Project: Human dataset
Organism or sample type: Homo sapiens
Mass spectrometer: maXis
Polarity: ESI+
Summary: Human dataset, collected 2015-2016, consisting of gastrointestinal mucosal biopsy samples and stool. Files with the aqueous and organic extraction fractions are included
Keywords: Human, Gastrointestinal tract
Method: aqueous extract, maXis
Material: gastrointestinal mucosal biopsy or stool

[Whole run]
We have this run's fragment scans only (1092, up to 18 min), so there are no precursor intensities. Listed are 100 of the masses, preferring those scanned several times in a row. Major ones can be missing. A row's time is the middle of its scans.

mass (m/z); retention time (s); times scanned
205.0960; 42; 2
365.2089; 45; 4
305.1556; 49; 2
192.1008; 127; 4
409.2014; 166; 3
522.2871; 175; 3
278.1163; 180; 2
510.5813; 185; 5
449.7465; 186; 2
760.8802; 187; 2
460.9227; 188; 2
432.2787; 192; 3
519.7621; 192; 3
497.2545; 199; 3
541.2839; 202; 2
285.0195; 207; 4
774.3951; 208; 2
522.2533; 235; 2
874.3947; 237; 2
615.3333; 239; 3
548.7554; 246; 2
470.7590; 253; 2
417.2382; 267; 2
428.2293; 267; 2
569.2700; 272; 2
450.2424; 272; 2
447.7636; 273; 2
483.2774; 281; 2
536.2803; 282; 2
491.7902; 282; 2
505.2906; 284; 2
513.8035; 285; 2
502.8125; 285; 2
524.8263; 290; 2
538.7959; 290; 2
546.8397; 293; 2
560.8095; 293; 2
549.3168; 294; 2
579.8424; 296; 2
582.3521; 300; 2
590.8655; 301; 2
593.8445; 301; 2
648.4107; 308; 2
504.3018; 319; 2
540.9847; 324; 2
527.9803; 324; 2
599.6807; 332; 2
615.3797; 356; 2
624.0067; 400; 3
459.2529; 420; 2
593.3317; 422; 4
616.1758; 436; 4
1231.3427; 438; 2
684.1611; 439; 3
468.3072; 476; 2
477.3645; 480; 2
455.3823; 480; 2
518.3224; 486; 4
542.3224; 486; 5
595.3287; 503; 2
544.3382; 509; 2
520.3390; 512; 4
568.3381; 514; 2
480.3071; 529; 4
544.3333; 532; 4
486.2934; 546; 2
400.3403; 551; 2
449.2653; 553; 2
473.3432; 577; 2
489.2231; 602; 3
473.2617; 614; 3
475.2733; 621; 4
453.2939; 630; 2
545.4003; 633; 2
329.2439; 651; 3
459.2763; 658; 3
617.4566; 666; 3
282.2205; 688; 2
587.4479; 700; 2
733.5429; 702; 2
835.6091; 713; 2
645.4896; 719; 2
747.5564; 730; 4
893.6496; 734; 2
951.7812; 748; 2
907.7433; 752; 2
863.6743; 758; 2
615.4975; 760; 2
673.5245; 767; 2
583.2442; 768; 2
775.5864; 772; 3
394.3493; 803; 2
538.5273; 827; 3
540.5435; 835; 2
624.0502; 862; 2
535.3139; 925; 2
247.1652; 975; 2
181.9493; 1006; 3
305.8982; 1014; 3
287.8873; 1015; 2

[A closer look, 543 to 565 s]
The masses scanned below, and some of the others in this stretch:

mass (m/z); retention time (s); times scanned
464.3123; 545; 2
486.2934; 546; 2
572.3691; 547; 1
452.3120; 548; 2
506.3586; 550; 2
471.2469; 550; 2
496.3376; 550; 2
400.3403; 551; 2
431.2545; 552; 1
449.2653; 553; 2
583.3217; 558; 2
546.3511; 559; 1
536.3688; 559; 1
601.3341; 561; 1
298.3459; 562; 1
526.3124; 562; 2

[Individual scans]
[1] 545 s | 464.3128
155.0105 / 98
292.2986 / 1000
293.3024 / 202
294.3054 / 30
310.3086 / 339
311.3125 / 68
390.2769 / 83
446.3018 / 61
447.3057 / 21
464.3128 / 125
LPE O-18:2, C23H46NO6P, [M+H]+ (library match). Double-bond position and branching are not determined. Class: ether lysophosphatidylethanolamine.
Assigned peaks:
- 464.3128: C23H47NO6P+ precursor
- 446.3018: C23H45NO5P+
- 390.2769: C20H41NO4P+
- 310.3086: C20H40NO+
- 292.2986: C20H38N+
- 155.0105: C3H8O5P+

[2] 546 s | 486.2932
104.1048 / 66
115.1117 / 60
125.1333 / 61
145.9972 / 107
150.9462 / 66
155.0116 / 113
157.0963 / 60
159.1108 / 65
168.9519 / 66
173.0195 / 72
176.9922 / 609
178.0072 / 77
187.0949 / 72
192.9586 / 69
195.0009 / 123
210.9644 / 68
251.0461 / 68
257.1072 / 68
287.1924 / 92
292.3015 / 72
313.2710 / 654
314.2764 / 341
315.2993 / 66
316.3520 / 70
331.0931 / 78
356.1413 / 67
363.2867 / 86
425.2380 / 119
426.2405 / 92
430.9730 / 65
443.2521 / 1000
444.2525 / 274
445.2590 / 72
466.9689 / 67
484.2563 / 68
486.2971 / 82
Comes out with scan 1, and the two masses fit one molecule, C23H46NO6P, as [M+H]+ there and [M+Na]+ here. A weak lead: LPE O-18:2, C23H46NO6P, [M+Na]+. (p = 0.59).
Assigned peaks:
- 486.2971: C23H46NNaO6P+ precursor
- 443.2521: C21H41NaO6P+
- 425.2380: C21H39NaO5P+
- 363.2867: C21H40NaO3+
- 313.2710: C19H37O3+
- 195.0009: C3H9NaO6P+
- 176.9922: C3H7NaO5P+
- 145.9972: C2H6NNaO3P+
- 125.1333: C9H17+
- 115.1117: C7H15O+

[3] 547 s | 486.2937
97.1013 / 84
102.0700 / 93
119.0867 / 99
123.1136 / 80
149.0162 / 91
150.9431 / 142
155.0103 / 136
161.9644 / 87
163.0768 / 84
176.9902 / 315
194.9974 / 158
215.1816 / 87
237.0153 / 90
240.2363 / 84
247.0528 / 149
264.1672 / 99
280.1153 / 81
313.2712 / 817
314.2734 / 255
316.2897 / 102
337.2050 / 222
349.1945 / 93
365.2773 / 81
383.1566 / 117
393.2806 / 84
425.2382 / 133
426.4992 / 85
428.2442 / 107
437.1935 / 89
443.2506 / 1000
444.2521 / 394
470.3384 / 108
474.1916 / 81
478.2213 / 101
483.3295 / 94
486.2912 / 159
Elutes with scan 1, and together they fit one molecule, C23H46NO6P, as [M+H]+ there and [M+Na]+ here. A weak lead: LPE O-18:2, C23H46NO6P, [M+Na]+. (p = 0.56).
Assigned peaks:
- 486.2912: C23H46NNaO6P+ precursor
- 443.2506: C21H41NaO6P+
- 425.2382: C21H39NaO5P+
- 365.2773: C19H42O4P+
- 313.2712: C19H37O3+
- 176.9902: C3H7NaO5P+
- 150.9431: C2O6P+
- 97.1013: C7H13+

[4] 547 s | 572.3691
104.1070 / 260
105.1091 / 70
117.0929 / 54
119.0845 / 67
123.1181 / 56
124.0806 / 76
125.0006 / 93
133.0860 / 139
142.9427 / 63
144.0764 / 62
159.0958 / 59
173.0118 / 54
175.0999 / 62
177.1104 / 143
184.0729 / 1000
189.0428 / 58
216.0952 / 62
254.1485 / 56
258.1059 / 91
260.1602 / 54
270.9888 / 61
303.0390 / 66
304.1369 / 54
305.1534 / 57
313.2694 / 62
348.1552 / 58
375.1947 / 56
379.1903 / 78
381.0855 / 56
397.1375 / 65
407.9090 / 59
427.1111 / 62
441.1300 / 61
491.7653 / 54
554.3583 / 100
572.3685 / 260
LPC 22:4, C30H54NO7P, [M+H]+; lysophosphatidylcholine by its class-specific fragments. The chain is known only by its carbons and double bonds.
Assigned peaks:
- 572.3685: C30H55NO7P+ precursor
- 554.3583: C30H53NO6P+
- 375.1947: C18H32O6P+
- 348.1552: C15H27NO6P+
- 305.1534: C21H21O2+
- 254.1485: C10H25NO4P+
- 184.0729: C5H15NO4P+
- 125.0006: C2H6O4P+
- 119.0845: C9H11+
- 104.1070: C5H14NO+

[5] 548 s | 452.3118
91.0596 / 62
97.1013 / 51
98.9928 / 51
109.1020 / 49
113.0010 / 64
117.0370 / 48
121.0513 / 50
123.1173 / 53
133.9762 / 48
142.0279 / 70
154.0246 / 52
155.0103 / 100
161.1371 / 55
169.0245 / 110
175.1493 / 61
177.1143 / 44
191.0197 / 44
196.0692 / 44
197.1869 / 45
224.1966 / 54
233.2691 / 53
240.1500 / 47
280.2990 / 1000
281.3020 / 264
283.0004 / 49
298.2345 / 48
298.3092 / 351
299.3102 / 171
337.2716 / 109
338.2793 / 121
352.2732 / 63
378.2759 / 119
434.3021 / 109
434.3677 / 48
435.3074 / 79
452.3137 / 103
Likely formula C22H46NO6P ([M+H]+, ion C22H47NO6P+). (p = 0.92). Likely class: Glycerophospholipids.
Assigned peaks:
- 452.3137: C22H47NO6P+ precursor
- 434.3021: C22H45NO5P+
- 378.2759: C19H41NO4P+
- 338.2793: C17H41NO3P+
- 337.2716: C21H37O3+
- 298.3092: C19H40NO+
- 298.2345: C17H32NO3+
- 280.2990: C19H38N+
- 169.0245: C4H10O5P+
- 155.0103: C3H8O5P+
- 154.0246: C3H9NO4P+
- 123.1173: C9H15+
- 109.1020: C8H13+
- 97.1013: C7H13+

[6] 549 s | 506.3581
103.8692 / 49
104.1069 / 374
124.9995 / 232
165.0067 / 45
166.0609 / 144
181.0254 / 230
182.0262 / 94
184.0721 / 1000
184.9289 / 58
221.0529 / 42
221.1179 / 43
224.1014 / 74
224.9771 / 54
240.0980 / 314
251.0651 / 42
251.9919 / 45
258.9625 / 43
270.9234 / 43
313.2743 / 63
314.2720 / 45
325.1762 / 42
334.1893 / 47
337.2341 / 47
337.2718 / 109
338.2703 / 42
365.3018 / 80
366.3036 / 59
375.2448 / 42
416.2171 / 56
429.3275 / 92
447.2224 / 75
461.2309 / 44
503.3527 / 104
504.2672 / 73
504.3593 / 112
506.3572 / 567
A weak lead: LPC O-18:2, C26H52NO6P, [M+H]+. (p = 0.61).
Assigned peaks:
- 506.3572: C26H53NO6P+ precursor
- 365.3018: C23H41O3+
- 338.2703: C20H36NO3+
- 337.2718: C21H37O3+
- 325.1762: C14H30O6P+
- 313.2743: C19H37O3+
- 251.0651: C9H16O6P+
- 240.0980: C8H19NO5P+
- 221.1179: C13H17O3+
- 184.0721: C5H15NO4P+
- 181.0254: C5H10O5P+
- 166.0609: C5H13NO3P+
- 124.9995: C2H6O4P+
- 104.1069: C5H14NO+

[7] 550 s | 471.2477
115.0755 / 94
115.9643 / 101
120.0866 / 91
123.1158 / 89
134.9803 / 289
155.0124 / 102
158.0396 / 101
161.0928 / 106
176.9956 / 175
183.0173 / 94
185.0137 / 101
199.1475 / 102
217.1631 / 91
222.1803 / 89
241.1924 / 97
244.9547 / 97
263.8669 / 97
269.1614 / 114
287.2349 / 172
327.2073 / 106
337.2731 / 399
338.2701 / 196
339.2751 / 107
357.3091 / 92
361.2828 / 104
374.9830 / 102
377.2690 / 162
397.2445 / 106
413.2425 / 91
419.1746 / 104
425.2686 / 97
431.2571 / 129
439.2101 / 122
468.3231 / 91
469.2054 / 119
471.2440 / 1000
Best ion formula, uncertain: C22H41NaO7P+. This ion alone may not settle the call.

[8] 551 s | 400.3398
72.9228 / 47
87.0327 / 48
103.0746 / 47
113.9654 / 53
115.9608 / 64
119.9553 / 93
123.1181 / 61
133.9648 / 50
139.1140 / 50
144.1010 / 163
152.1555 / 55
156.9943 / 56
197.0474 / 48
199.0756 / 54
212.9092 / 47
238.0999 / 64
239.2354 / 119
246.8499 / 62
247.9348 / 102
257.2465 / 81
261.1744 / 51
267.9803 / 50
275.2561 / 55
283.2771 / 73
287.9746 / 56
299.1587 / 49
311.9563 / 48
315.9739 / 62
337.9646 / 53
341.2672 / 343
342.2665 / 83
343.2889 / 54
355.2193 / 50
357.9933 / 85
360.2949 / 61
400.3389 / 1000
Best ion formula, uncertain: C23H46NO4+.

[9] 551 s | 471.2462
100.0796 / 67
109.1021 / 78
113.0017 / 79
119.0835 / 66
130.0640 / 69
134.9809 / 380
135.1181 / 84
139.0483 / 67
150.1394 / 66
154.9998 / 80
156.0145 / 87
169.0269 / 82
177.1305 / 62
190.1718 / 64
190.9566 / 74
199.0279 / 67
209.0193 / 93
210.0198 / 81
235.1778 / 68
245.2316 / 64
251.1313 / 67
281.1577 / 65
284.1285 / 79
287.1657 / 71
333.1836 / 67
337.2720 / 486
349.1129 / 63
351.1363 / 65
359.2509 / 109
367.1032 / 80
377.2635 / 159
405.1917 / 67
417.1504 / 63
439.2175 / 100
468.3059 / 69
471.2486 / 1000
Best ion formula, uncertain: C22H41NaO7P+. This ion alone may not settle the call.

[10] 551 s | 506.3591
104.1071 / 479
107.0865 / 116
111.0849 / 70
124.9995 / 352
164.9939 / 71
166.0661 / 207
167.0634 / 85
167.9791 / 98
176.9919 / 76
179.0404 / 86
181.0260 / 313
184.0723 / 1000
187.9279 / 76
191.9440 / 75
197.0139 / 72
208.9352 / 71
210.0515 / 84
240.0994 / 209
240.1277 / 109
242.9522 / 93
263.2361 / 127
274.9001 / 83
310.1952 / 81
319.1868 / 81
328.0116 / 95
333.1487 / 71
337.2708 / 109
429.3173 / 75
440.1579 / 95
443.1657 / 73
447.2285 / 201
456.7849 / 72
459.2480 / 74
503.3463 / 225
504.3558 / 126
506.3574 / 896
Ion formula C26H53NO6P+; adduct and structure open. (p = 0.99). Likely class: Glycerophospholipids.
Assigned peaks:
- 337.2708: C21H37O3+
- 263.2361: C18H31O+
- 210.0515: C6H13NO5P+
- 184.0723: C5H15NO4P+
- 181.0260: C5H10O5P+
- 164.9939: C4H6O5P+
- 124.9995: C2H6O4P+
- 107.0865: C8H11+
- 104.1071: C5H14NO+

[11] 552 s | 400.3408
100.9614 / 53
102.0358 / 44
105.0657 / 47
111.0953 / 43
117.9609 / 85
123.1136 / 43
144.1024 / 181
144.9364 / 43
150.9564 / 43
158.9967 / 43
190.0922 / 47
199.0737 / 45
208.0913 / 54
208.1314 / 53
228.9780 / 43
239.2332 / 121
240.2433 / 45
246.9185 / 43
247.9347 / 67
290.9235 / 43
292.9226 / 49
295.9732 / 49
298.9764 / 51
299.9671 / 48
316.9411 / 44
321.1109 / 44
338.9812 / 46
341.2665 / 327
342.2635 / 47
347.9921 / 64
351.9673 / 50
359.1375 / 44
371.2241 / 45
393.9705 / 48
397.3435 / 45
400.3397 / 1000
Ion formula C23H46NO4+; adduct and structure open.

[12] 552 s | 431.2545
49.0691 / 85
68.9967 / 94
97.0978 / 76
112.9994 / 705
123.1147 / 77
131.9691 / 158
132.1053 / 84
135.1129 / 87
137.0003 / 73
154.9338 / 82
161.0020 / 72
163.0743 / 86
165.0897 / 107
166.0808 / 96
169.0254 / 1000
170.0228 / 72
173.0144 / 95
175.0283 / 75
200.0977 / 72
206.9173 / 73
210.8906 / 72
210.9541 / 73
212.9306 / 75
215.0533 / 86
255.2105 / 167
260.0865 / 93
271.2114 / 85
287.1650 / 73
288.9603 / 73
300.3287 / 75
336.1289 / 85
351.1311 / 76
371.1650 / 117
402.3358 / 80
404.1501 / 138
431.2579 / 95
Ion formula C22H40O6P+; adduct and structure open. This ion alone may not settle the call. (p = 0.91).
Assigned peaks:
- 431.2579: C22H40O6P+ precursor
- 255.2105: C19H27+
- 169.0254: C4H10O5P+
- 165.0897: C10H13O2+
- 163.0743: C10H11O2+
- 137.0003: C3H6O4P+
- 112.9994: CH6O4P+
- 68.9967: C3HO2+

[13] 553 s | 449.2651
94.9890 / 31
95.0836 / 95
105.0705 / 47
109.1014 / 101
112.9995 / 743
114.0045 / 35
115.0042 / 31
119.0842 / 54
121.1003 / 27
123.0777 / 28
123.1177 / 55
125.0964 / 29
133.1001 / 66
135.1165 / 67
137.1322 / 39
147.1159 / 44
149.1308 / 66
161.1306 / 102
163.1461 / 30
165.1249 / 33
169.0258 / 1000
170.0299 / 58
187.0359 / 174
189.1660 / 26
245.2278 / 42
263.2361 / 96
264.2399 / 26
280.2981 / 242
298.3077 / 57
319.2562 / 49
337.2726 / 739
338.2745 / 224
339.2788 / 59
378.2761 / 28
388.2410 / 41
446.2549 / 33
Likely formula C22H41O7P ([M+H]+, ion C22H42O7P+). (p = 0.92). Likely class: Glycerophospholipids.
Assigned peaks:
- 337.2726: C21H37O3+
- 263.2361: C18H31O+
- 187.0359: C4H12O6P+
- 169.0258: C4H10O5P+
- 161.1306: C12H17+
- 149.1308: C11H17+
- 147.1159: C11H15+
- 135.1165: C10H15+
- 133.1001: C10H13+
- 123.1177: C9H15+
- 119.0842: C9H11+
- 112.9995: CH6O4P+
- 109.1014: C8H13+
- 105.0705: C8H9+
Structure candidates for C22H41O7P [M+H]+, most likely first:
- 0.48 CCCCCC=CCC=CCCCCCCCC(=O)OCC(O)COP(=O)(O)OC
- 0.05 CCCCCC=CCC=CCCCCCCCC(=O)OC(CO)COP(=O)(O)OC (in silico)
- 0.47 not listed

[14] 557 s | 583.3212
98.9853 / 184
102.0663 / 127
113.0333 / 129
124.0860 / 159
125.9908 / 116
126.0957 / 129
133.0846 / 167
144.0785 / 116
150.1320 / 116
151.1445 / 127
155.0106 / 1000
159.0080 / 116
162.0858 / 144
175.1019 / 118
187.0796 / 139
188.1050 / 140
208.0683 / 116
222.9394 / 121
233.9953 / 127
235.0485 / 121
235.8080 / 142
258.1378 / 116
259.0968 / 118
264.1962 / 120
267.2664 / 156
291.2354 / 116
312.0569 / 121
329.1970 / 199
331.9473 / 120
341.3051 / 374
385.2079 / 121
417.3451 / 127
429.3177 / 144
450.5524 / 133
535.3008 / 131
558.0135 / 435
Best ion formula, uncertain: C27H52O11P+. A better scan would help confirm this.

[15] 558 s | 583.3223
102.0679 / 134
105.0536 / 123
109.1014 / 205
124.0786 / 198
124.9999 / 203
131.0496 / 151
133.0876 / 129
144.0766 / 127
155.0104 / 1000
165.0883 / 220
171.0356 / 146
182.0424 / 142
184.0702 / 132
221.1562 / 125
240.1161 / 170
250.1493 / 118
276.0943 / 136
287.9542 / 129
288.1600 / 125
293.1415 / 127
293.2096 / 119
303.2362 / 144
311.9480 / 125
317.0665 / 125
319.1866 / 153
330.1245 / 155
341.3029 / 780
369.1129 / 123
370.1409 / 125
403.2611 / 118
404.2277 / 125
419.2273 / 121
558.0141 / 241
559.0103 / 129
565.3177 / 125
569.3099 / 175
Best ion formula, uncertain: C27H52O11P+. A better scan would help confirm this. (p = 0.74).
Assigned peaks:
- 569.3099: C26H50O11P+
- 403.2611: C21H40O5P+
- 341.3029: C21H41O3+
- 319.1866: C19H27O4+
- 293.2096: C18H29O3+
- 155.0104: C3H8O5P+
- 131.0496: C9H7O+
- 124.9999: C2H6O4P+
- 109.1014: C8H13+
- 105.0536: C4H9O3+

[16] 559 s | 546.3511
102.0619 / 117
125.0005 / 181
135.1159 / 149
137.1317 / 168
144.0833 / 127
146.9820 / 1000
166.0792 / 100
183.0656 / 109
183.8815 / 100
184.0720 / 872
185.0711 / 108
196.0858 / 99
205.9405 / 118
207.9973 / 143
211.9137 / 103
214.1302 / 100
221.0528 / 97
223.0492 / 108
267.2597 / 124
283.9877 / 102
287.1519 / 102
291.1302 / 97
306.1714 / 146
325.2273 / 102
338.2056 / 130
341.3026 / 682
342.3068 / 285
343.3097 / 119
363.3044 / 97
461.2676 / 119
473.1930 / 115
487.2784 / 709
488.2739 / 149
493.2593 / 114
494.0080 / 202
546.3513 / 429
A weak lead: LPC 18:0 or its isomer PC O-18:0, C26H54NO7P, [M+Na]+. (p = 0.58).
Assigned peaks:
- 546.3513: C26H54NNaO7P+ precursor
- 488.2739: C22H44NNaO7P+
- 487.2784: C23H45NaO7P+
- 341.3026: C21H41O3+
- 221.0528: C6H15NaO5P+
- 207.9973: C3H8NNaO6P+
- 183.0656: C9H11O4+
- 146.9820: C2H5NaO4P+
- 137.1317: C10H17+
- 135.1159: C10H15+

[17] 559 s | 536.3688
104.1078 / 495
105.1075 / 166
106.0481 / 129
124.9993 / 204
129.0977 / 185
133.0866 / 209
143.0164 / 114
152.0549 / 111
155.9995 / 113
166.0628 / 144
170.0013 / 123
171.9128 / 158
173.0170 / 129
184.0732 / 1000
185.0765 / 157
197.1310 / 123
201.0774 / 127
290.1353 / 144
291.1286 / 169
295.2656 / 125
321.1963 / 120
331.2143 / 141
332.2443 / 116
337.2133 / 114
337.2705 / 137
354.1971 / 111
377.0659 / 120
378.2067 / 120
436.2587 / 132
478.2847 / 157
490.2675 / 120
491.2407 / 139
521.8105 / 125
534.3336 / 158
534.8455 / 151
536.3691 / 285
Level 3: LPC 19:1 | C27H54NO7P | [M+H]+.
Assigned peaks:
- 536.3691: C27H55NO7P+ precursor
- 337.2705: C21H37O3+
- 337.2133: C16H34O5P+
- 184.0732: C5H15NO4P+
- 166.0628: C5H13NO3P+
- 124.9993: C2H6O4P+
- 106.0481: C3H8NO3+
- 104.1078: C5H14NO+

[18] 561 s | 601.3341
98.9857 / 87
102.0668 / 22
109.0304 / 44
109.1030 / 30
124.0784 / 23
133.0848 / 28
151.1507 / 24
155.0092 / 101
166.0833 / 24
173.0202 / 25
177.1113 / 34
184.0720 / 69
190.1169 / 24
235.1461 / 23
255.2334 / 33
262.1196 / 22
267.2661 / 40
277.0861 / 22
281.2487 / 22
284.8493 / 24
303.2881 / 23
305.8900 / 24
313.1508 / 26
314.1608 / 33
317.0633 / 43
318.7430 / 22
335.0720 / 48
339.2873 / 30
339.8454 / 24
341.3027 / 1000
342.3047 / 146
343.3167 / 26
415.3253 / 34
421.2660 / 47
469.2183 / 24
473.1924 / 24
[M+H]+ of LPI 18:0, C27H53O12P. (p = 0.93).
Assigned peaks:
- 341.3027: C21H41O3+
- 335.0720: C9H20O11P+
- 155.0092: C3H8O5P+

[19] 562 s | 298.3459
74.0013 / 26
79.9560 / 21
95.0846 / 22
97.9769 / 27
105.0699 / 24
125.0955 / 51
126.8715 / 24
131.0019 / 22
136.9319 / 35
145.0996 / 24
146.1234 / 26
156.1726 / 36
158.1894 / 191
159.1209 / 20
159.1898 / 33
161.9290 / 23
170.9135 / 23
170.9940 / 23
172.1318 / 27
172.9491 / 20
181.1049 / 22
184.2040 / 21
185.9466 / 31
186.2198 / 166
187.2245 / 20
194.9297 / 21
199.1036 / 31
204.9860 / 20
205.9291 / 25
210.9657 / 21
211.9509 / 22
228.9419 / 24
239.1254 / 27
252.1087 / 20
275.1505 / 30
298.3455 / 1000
Ion formula C20H44N+; adduct and structure open.

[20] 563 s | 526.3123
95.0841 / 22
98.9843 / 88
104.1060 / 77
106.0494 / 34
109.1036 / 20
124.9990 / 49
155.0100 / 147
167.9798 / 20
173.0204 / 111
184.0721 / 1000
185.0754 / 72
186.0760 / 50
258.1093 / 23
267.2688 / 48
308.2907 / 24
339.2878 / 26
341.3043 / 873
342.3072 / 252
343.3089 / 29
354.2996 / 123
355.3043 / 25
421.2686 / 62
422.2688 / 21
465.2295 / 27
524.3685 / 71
[M+H]+ of LPS 18:0, C24H48NO9P. (p = 0.94).
Assigned peaks:
- 421.2686: C21H42O6P+
- 354.2996: C21H40NO3+
- 341.3043: C21H41O3+
- 267.2688: C18H35O+
- 186.0760: C8H12NO4+
- 184.0721: C5H15NO4P+
- 173.0204: C3H10O6P+
- 155.0100: C3H8O5P+
- 124.9990: C2H6O4P+
- 104.1060: C5H14NO+
- 98.9843: H4O4P+

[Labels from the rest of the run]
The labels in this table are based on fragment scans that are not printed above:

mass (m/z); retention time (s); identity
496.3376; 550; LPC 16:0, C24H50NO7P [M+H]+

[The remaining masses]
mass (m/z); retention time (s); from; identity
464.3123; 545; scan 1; putatively LPE O-18:2, C23H46NO6P [M+H]+
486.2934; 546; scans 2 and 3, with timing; probably [M+Na]+ of the molecule that gives 464.3123 (putatively LPE O-18:2)
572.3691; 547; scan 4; LPC 22:4, C30H54NO7P [M+H]+
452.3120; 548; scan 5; probably C22H46NO6P [M+H]+
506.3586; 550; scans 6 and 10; tentatively LPC O-18:2, C26H52NO6P [M+H]+
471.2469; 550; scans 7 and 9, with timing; probably [M+Na]+ of the molecule that gives 449.2653 (C22H41O7P)
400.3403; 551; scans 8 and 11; tentatively C23H46NO4+
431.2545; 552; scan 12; probably C22H40O6P+
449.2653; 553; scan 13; probably C22H41O7P [M+H]+
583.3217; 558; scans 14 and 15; tentatively C27H52O11P+
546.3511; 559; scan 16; tentatively LPC 18:0 or its isomer PC O-18:0, C26H54NO7P [M+Na]+
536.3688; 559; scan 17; LPC 19:1, C27H54NO7P [M+H]+
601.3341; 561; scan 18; LPI 18:0, C27H53O12P [M+H]+
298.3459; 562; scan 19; probably C20H44N+
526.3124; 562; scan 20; LPS 18:0, C24H48NO9P [M+H]+

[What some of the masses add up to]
- At 545 s, 2 masses probably come from one molecule, putatively LPE O-18:2 (C23H46NO6P): 464.3123 [M+H]+ and 486.2934 [M+Na]+.
- At 553 s, 2 masses probably come from one molecule, C22H41O7P: 449.2653 [M+H]+ and 471.2469 [M+Na]+.